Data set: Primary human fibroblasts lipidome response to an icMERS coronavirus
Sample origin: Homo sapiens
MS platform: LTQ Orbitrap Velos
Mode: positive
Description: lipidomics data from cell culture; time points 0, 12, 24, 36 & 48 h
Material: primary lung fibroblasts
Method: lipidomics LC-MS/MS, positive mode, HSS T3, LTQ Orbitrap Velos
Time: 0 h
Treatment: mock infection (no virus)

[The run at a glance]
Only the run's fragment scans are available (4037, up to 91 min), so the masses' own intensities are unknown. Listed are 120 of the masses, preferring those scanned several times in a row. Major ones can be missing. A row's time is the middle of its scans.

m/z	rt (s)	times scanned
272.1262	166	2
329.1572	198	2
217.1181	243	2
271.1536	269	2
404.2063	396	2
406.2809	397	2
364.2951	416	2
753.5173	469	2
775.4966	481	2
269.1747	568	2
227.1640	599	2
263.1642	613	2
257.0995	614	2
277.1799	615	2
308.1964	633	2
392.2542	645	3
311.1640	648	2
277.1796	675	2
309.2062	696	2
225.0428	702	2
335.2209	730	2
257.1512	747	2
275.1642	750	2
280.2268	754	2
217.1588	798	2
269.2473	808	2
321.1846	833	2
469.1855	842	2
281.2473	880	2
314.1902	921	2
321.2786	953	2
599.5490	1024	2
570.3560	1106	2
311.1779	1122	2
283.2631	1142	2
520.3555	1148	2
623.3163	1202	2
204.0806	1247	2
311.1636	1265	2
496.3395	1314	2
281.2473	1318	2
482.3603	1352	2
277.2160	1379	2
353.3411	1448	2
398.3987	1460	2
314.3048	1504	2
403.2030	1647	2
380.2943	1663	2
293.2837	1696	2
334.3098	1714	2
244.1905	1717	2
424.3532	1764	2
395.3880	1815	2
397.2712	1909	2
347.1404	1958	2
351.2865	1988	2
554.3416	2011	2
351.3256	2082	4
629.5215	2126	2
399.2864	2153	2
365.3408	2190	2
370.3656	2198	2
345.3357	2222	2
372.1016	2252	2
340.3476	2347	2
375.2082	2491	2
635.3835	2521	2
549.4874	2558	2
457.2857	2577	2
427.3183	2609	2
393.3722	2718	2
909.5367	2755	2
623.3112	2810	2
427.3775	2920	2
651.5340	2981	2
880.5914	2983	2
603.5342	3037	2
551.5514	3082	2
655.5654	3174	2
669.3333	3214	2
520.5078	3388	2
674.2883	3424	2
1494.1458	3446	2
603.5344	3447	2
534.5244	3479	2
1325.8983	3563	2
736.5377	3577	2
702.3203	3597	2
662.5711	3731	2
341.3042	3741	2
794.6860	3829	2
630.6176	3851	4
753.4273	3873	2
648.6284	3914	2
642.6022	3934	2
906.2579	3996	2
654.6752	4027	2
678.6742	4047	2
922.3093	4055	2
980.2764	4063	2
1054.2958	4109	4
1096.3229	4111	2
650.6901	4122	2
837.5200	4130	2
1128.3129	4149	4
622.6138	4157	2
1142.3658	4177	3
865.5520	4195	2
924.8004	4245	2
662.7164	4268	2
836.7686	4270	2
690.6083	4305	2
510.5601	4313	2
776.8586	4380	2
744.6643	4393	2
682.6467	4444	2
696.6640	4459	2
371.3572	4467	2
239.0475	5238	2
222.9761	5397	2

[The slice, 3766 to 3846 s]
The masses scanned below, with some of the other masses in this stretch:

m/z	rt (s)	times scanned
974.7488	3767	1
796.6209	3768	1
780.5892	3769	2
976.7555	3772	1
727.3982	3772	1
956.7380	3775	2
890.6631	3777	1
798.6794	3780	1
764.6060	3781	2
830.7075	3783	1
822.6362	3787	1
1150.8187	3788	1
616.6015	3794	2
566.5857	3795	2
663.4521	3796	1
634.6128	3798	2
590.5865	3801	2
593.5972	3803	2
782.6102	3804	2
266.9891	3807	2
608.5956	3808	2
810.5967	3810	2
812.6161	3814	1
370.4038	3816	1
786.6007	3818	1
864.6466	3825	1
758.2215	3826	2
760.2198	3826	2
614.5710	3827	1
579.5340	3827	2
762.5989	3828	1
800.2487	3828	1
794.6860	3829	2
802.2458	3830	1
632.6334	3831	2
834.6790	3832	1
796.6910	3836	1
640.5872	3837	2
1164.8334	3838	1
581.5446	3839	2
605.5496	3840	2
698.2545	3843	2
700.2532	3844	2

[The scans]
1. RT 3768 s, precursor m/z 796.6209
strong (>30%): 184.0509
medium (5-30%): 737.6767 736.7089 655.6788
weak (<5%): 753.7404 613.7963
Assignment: Tentative composition C46H87NO7P+. A better scan would help confirm this.
Fragment ions:
- m/z 184.0509 C12H8O2+•

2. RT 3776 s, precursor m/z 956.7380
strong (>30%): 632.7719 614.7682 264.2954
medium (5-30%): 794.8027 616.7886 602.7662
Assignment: The ion is C54H102NO12+. A better scan would help confirm this.

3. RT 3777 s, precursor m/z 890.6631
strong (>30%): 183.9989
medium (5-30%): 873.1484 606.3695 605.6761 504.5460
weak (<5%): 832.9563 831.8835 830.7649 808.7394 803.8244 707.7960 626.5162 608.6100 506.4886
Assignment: Tentative composition C52H93NO8P+. A better scan would help confirm this.

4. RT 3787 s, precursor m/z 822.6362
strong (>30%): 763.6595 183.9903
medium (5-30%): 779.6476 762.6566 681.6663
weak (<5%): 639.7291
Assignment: Tentative composition C48H89NO7P+.

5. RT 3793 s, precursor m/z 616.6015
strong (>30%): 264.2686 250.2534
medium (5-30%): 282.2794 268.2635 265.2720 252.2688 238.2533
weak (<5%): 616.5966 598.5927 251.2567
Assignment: Level 3: Cer 41:2;O2 | C41H79NO3 | [M+H-H2O]+.
Fragment ions:
- m/z 238.2533 C16H32N+
- m/z 250.2534 C17H32N+
- m/z 252.2688 C17H34N+
- m/z 264.2686 C18H34N+
- m/z 268.2635 C17H34NO+
- m/z 282.2794 C18H36NO+
- m/z 616.5966 C41H78NO2+ precursor

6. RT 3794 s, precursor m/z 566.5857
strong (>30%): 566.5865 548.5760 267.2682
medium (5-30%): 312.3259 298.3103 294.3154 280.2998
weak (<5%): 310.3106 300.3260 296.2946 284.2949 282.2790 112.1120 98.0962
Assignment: Ion C37H76NO2+, likely [M+H]+ of C37H75NO2; structure open.
Fragment ions:
- m/z 98.0962 C6H12N+
- m/z 112.1120 C7H14N+
- m/z 267.2682 C18H35O+
- m/z 280.2998 C19H38N+
- m/z 284.2949 C18H38NO+
- m/z 294.3154 C20H40N+
- m/z 296.2946 C19H38NO+
- m/z 298.3103 C19H40NO+
- m/z 300.3260 C19H42NO+
- m/z 310.3106 C20H40NO+
- m/z 312.3259 C20H42NO+
- m/z 548.5760 C37H74NO+ loss of H2O
- m/z 566.5865 C37H76NO2+ precursor

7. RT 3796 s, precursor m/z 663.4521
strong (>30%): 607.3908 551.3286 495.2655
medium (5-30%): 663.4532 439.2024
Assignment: Likely Tris(2,4-di-tert-butylphenyl)phosphate, CC(C)(C)c1ccc(OP(=O)(Oc2ccc(C(C)(C)C)cc2C(C)(C)C)Oc2ccc(C(C)(C)C)cc2C(C)(C)C)c(C(C)(C)C)c1 (C42H63O4P, [M+H]+). Likely class: Organic phosphoric acids and derivatives.
Chance of each structure for C42H63O4P [M+H]+:
- 0.80 Tris(2,4-di-tert-butylphenyl)phosphate, CC(C)(C)c1ccc(OP(=O)(Oc2ccc(C(C)(C)C)cc2C(C)(C)C)Oc2ccc(C(C)(C)C)cc2C(C)(C)C)c(C(C)(C)C)c1
- 0.04 tris(3,5-ditert-butylphenyl) phosphate, CC(C)(C)c1cc(OP(=O)(Oc2cc(C(C)(C)C)cc(C(C)(C)C)c2)Oc2cc(C(C)(C)C)cc(C(C)(C)C)c2)cc(C(C)(C)C)c1
- 0.16 none of these
Fragment ions:
- m/z 439.2024 C26H32O4P+
- m/z 495.2655 C30H40O4P+ loss of C12H24
- m/z 551.3286 C34H48O4P+ loss of C8H16
- m/z 607.3908 C38H56O4P+ loss of C4H8
- m/z 663.4532 C42H64O4P+ precursor

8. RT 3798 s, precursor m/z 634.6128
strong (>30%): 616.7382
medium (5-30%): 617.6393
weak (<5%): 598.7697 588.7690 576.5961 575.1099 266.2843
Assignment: Reads as inorganic or metal-containing ion.

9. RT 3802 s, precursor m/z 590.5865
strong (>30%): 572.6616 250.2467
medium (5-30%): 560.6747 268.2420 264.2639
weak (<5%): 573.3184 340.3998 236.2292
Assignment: Tentative composition C39H76NO2+. Some main peaks are unassigned, so the spectrum may be mixed.

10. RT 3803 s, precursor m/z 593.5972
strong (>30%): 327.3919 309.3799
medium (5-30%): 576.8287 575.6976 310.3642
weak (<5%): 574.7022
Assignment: The ion is C38H77N2O2+. A better scan would help confirm this. Some main peaks are unassigned, so the spectrum may be mixed.

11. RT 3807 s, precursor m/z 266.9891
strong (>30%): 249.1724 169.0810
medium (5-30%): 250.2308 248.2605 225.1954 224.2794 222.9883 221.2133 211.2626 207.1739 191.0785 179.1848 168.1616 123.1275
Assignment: Reads as inorganic or metal-containing ion. A better scan would help confirm this.

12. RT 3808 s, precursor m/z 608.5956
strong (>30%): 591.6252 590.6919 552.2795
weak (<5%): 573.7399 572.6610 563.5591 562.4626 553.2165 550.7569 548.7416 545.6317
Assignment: The ion is C39H78NO3+. A better scan would help confirm this. Some main peaks are unassigned, so the spectrum may be mixed.

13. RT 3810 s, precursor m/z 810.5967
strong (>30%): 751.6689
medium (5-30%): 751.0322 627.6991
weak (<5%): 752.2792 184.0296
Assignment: Tentative composition C46H85NO8P+. A better scan would help confirm this. Some main peaks are unassigned, so the spectrum may be mixed.

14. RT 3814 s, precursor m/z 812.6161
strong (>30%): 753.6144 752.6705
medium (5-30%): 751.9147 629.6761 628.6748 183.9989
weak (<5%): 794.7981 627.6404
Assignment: The ion is C46H87NO8P+. Some main peaks are unassigned, so the spectrum may be mixed.

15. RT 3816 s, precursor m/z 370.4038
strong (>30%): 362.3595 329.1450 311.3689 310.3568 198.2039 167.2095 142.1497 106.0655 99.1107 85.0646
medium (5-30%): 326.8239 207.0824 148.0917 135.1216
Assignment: Small ions: 106.0655 C7H8N+, 85.0646 C5H9O+. No formula scored well. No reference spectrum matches.

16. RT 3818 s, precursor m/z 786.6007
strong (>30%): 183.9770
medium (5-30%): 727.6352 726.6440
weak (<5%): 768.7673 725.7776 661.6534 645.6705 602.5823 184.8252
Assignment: Tentative composition C44H85NO8P+. Likely class: Glycerophospholipids.

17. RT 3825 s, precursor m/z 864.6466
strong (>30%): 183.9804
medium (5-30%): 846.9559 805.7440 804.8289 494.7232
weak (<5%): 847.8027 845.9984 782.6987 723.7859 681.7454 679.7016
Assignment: Tentative composition C50H91NO8P+.

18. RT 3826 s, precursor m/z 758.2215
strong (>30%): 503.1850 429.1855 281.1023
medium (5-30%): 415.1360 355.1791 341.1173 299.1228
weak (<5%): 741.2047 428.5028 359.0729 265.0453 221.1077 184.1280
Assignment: Reads as siloxane background ion. A better scan would help confirm this.

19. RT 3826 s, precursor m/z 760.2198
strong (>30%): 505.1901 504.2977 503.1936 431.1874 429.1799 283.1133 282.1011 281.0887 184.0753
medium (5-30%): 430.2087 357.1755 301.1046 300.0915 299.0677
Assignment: Reads as siloxane background ion. A better scan would help confirm this.

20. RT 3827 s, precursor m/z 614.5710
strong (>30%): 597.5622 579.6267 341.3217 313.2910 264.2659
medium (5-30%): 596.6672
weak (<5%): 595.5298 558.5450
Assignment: The ion is C37H76NO5+. A better scan would help confirm this. Some main peaks are unassigned, so the spectrum may be mixed.

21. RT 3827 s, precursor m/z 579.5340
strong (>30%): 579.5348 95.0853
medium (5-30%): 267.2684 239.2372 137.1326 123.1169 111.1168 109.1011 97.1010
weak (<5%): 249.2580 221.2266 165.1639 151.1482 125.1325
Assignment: Tentative composition C37H71O4+.
Fragment ions:
- m/z 95.0853 C7H11+
- m/z 97.1010 C7H13+
- m/z 109.1011 C8H13+
- m/z 111.1168 C8H15+
- m/z 123.1169 C9H15+
- m/z 125.1325 C9H17+
- m/z 137.1326 C10H17+
- m/z 151.1482 C11H19+
- m/z 165.1639 C12H21+
- m/z 221.2266 C16H29+
- m/z 239.2372 C16H31O+
- m/z 249.2580 C18H33+
- m/z 267.2684 C18H35O+
- m/z 579.5348 C37H71O4+ precursor

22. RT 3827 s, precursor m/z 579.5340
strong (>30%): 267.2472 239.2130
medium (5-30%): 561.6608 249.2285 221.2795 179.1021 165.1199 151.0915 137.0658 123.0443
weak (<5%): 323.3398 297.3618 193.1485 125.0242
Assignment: The ion is C37H71O4+. A better scan would help confirm this.

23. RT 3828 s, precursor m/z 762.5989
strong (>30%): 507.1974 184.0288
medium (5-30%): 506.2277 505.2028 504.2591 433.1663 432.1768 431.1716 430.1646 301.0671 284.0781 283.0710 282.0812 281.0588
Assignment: Tentative composition C42H85NO8P+.

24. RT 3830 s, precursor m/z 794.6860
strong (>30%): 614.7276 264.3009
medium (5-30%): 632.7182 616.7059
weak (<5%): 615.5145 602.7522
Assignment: The ion is C48H92NO7+. A better scan would help confirm this. Some main peaks are unassigned, so the spectrum may be mixed.

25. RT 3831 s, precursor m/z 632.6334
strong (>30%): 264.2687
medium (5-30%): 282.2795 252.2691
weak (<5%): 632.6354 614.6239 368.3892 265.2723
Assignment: The fragments point to ceramide: Cer 18:1;O2/24:0, C42H83NO3, [M+H-H2O]+.
Fragment ions:
- m/z 252.2691 C17H34N+
- m/z 264.2687 C18H34N+
- m/z 282.2795 C18H36NO+
- m/z 632.6354 C42H82NO2+ precursor

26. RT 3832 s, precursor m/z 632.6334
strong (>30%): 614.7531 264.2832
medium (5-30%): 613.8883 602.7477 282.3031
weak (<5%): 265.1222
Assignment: The ion is C42H82NO2+. A better scan would help confirm this. Some main peaks are unassigned, so the spectrum may be mixed.

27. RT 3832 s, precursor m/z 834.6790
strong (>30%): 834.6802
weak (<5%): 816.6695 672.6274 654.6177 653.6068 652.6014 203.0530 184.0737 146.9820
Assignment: Losses from the precursor: H2O to 816.6695, C6H10O5 to 672.6274, C6H12O6 to 654.6177. No formula scored well. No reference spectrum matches.

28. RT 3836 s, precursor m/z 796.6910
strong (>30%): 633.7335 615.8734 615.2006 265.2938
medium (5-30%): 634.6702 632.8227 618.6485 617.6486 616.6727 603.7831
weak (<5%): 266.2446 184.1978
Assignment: Tentative composition C48H92NO7+. The selected precursor is its M+2 isotope peak.

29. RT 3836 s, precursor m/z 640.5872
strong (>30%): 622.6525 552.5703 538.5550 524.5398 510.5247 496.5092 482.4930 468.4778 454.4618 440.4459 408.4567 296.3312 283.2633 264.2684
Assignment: The ion is C39H78NO5+.
Fragment ions:
- m/z 264.2684 C18H34N+
- m/z 283.2633 C18H35O2+
- m/z 296.3312 C20H42N+
- m/z 408.4567 C28H58N+
- m/z 440.4459 C28H58NO2+
- m/z 454.4618 C29H60NO2+ loss of C10H18O3
- m/z 468.4778 C30H62NO2+ loss of C9H16O3
- m/z 482.4930 C31H64NO2+ loss of C8H14O3
- m/z 496.5092 C32H66NO2+ loss of C7H12O3
- m/z 510.5247 C33H68NO2+ loss of C6H10O3
- m/z 524.5398 C34H70NO2+ loss of C5H8O3
- m/z 538.5550 C35H72NO2+ loss of C4H6O3
- m/z 552.5703 C36H74NO2+ loss of C3H4O3

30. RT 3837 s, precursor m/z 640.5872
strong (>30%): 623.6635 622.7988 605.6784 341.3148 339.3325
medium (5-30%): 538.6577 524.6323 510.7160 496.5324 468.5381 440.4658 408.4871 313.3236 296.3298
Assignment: Tentative composition C39H78NO5+. Some main peaks are unassigned, so the spectrum may be mixed.

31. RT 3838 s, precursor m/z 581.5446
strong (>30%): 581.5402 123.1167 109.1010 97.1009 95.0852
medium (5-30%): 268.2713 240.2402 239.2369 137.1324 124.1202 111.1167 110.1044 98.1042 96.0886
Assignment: Small ions: 137.1324 C10H17+, 123.1167 C9H15+, 111.1167 C8H15+, 109.1010 C8H13+, 97.1009 C7H13+, 95.0852 C7H11+. No formula scored well. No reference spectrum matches.

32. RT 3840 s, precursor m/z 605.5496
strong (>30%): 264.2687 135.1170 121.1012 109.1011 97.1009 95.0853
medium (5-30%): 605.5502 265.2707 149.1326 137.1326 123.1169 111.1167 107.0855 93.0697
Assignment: Ion C39H73O4+, likely [M+H-H2O]+ of C39H74O5; structure open. Likely class: Glycerolipids.
Fragment ions:
- m/z 93.0697 C7H9+
- m/z 95.0853 C7H11+
- m/z 97.1009 C7H13+
- m/z 107.0855 C8H11+
- m/z 109.1011 C8H13+
- m/z 111.1167 C8H15+
- m/z 121.1012 C9H13+
- m/z 123.1169 C9H15+
- m/z 135.1170 C10H15+
- m/z 137.1326 C10H17+
- m/z 149.1326 C11H17+
- m/z 605.5502 C39H73O4+ precursor

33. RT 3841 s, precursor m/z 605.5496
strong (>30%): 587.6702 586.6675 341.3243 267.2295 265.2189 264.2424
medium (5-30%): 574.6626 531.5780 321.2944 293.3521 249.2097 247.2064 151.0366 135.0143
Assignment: The ion is C39H73O4+. A better scan would help confirm this.

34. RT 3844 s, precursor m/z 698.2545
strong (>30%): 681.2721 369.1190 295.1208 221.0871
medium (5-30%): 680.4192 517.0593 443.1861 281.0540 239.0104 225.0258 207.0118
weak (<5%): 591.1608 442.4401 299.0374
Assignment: Reads as siloxane background ion. A better scan would help confirm this.

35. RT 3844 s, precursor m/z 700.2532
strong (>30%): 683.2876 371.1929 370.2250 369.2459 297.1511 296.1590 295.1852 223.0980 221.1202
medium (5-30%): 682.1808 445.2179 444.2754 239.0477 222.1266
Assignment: Reads as siloxane background ion. A better scan would help confirm this.

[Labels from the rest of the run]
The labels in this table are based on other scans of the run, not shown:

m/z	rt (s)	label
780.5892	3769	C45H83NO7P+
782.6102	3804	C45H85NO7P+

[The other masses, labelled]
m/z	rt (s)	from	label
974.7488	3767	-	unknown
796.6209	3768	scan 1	tentatively C46H87NO7P+
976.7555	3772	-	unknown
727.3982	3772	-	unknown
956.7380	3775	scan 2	probably C54H102NO12+
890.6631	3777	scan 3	tentatively C52H93NO8P+
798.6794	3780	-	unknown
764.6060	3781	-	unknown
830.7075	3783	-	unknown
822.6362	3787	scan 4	tentatively C48H89NO7P+
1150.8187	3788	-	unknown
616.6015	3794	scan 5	Cer 41:2;O2, C41H79NO3 [M+H-H2O]+
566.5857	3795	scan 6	probably C37H75NO2 [M+H]+
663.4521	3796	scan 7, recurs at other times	likely Tris(2,4-di-tert-butylphenyl)phosphate, C42H63O4P [M+H]+, usually a lab contaminant (perhaps background, or a peak's tail)
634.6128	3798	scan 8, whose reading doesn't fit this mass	unknown
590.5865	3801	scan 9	tentatively C39H76NO2+ (the spectrum may be mixed)
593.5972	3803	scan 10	probably C38H77N2O2+ (the spectrum may be mixed)
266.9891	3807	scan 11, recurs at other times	probably an inorganic or metal-containing ion (perhaps background, or a peak's tail)
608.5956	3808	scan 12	probably C39H78NO3+ (the spectrum may be mixed)
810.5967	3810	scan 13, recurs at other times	tentatively C46H85NO8P+ (the spectrum may be mixed) (perhaps background, or a peak's tail)
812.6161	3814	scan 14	probably C46H87NO8P+ (the spectrum may be mixed)
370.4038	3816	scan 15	unknown
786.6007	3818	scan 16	tentatively C44H85NO8P+
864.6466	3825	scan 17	tentatively C50H91NO8P+
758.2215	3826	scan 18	probably a siloxane background ion
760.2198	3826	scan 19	probably a siloxane background ion
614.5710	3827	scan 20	probably C37H76NO5+ (the spectrum may be mixed)
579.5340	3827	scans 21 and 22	tentatively C37H71O4+
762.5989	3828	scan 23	tentatively C42H85NO8P+
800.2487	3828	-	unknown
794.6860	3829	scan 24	probably C48H92NO7+ (the spectrum may be mixed)
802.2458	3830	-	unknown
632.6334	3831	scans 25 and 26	Cer 18:1;O2/24:0, C42H83NO3 [M+H-H2O]+
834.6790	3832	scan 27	unknown
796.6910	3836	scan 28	perhaps an isotope peak of C48H92NO7+
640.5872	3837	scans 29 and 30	C39H78NO5+
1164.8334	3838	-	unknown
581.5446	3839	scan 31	unknown
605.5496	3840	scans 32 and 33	probably C39H74O5 [M+H-H2O]+
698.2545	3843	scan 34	probably a siloxane background ion
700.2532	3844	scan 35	probably a siloxane background ion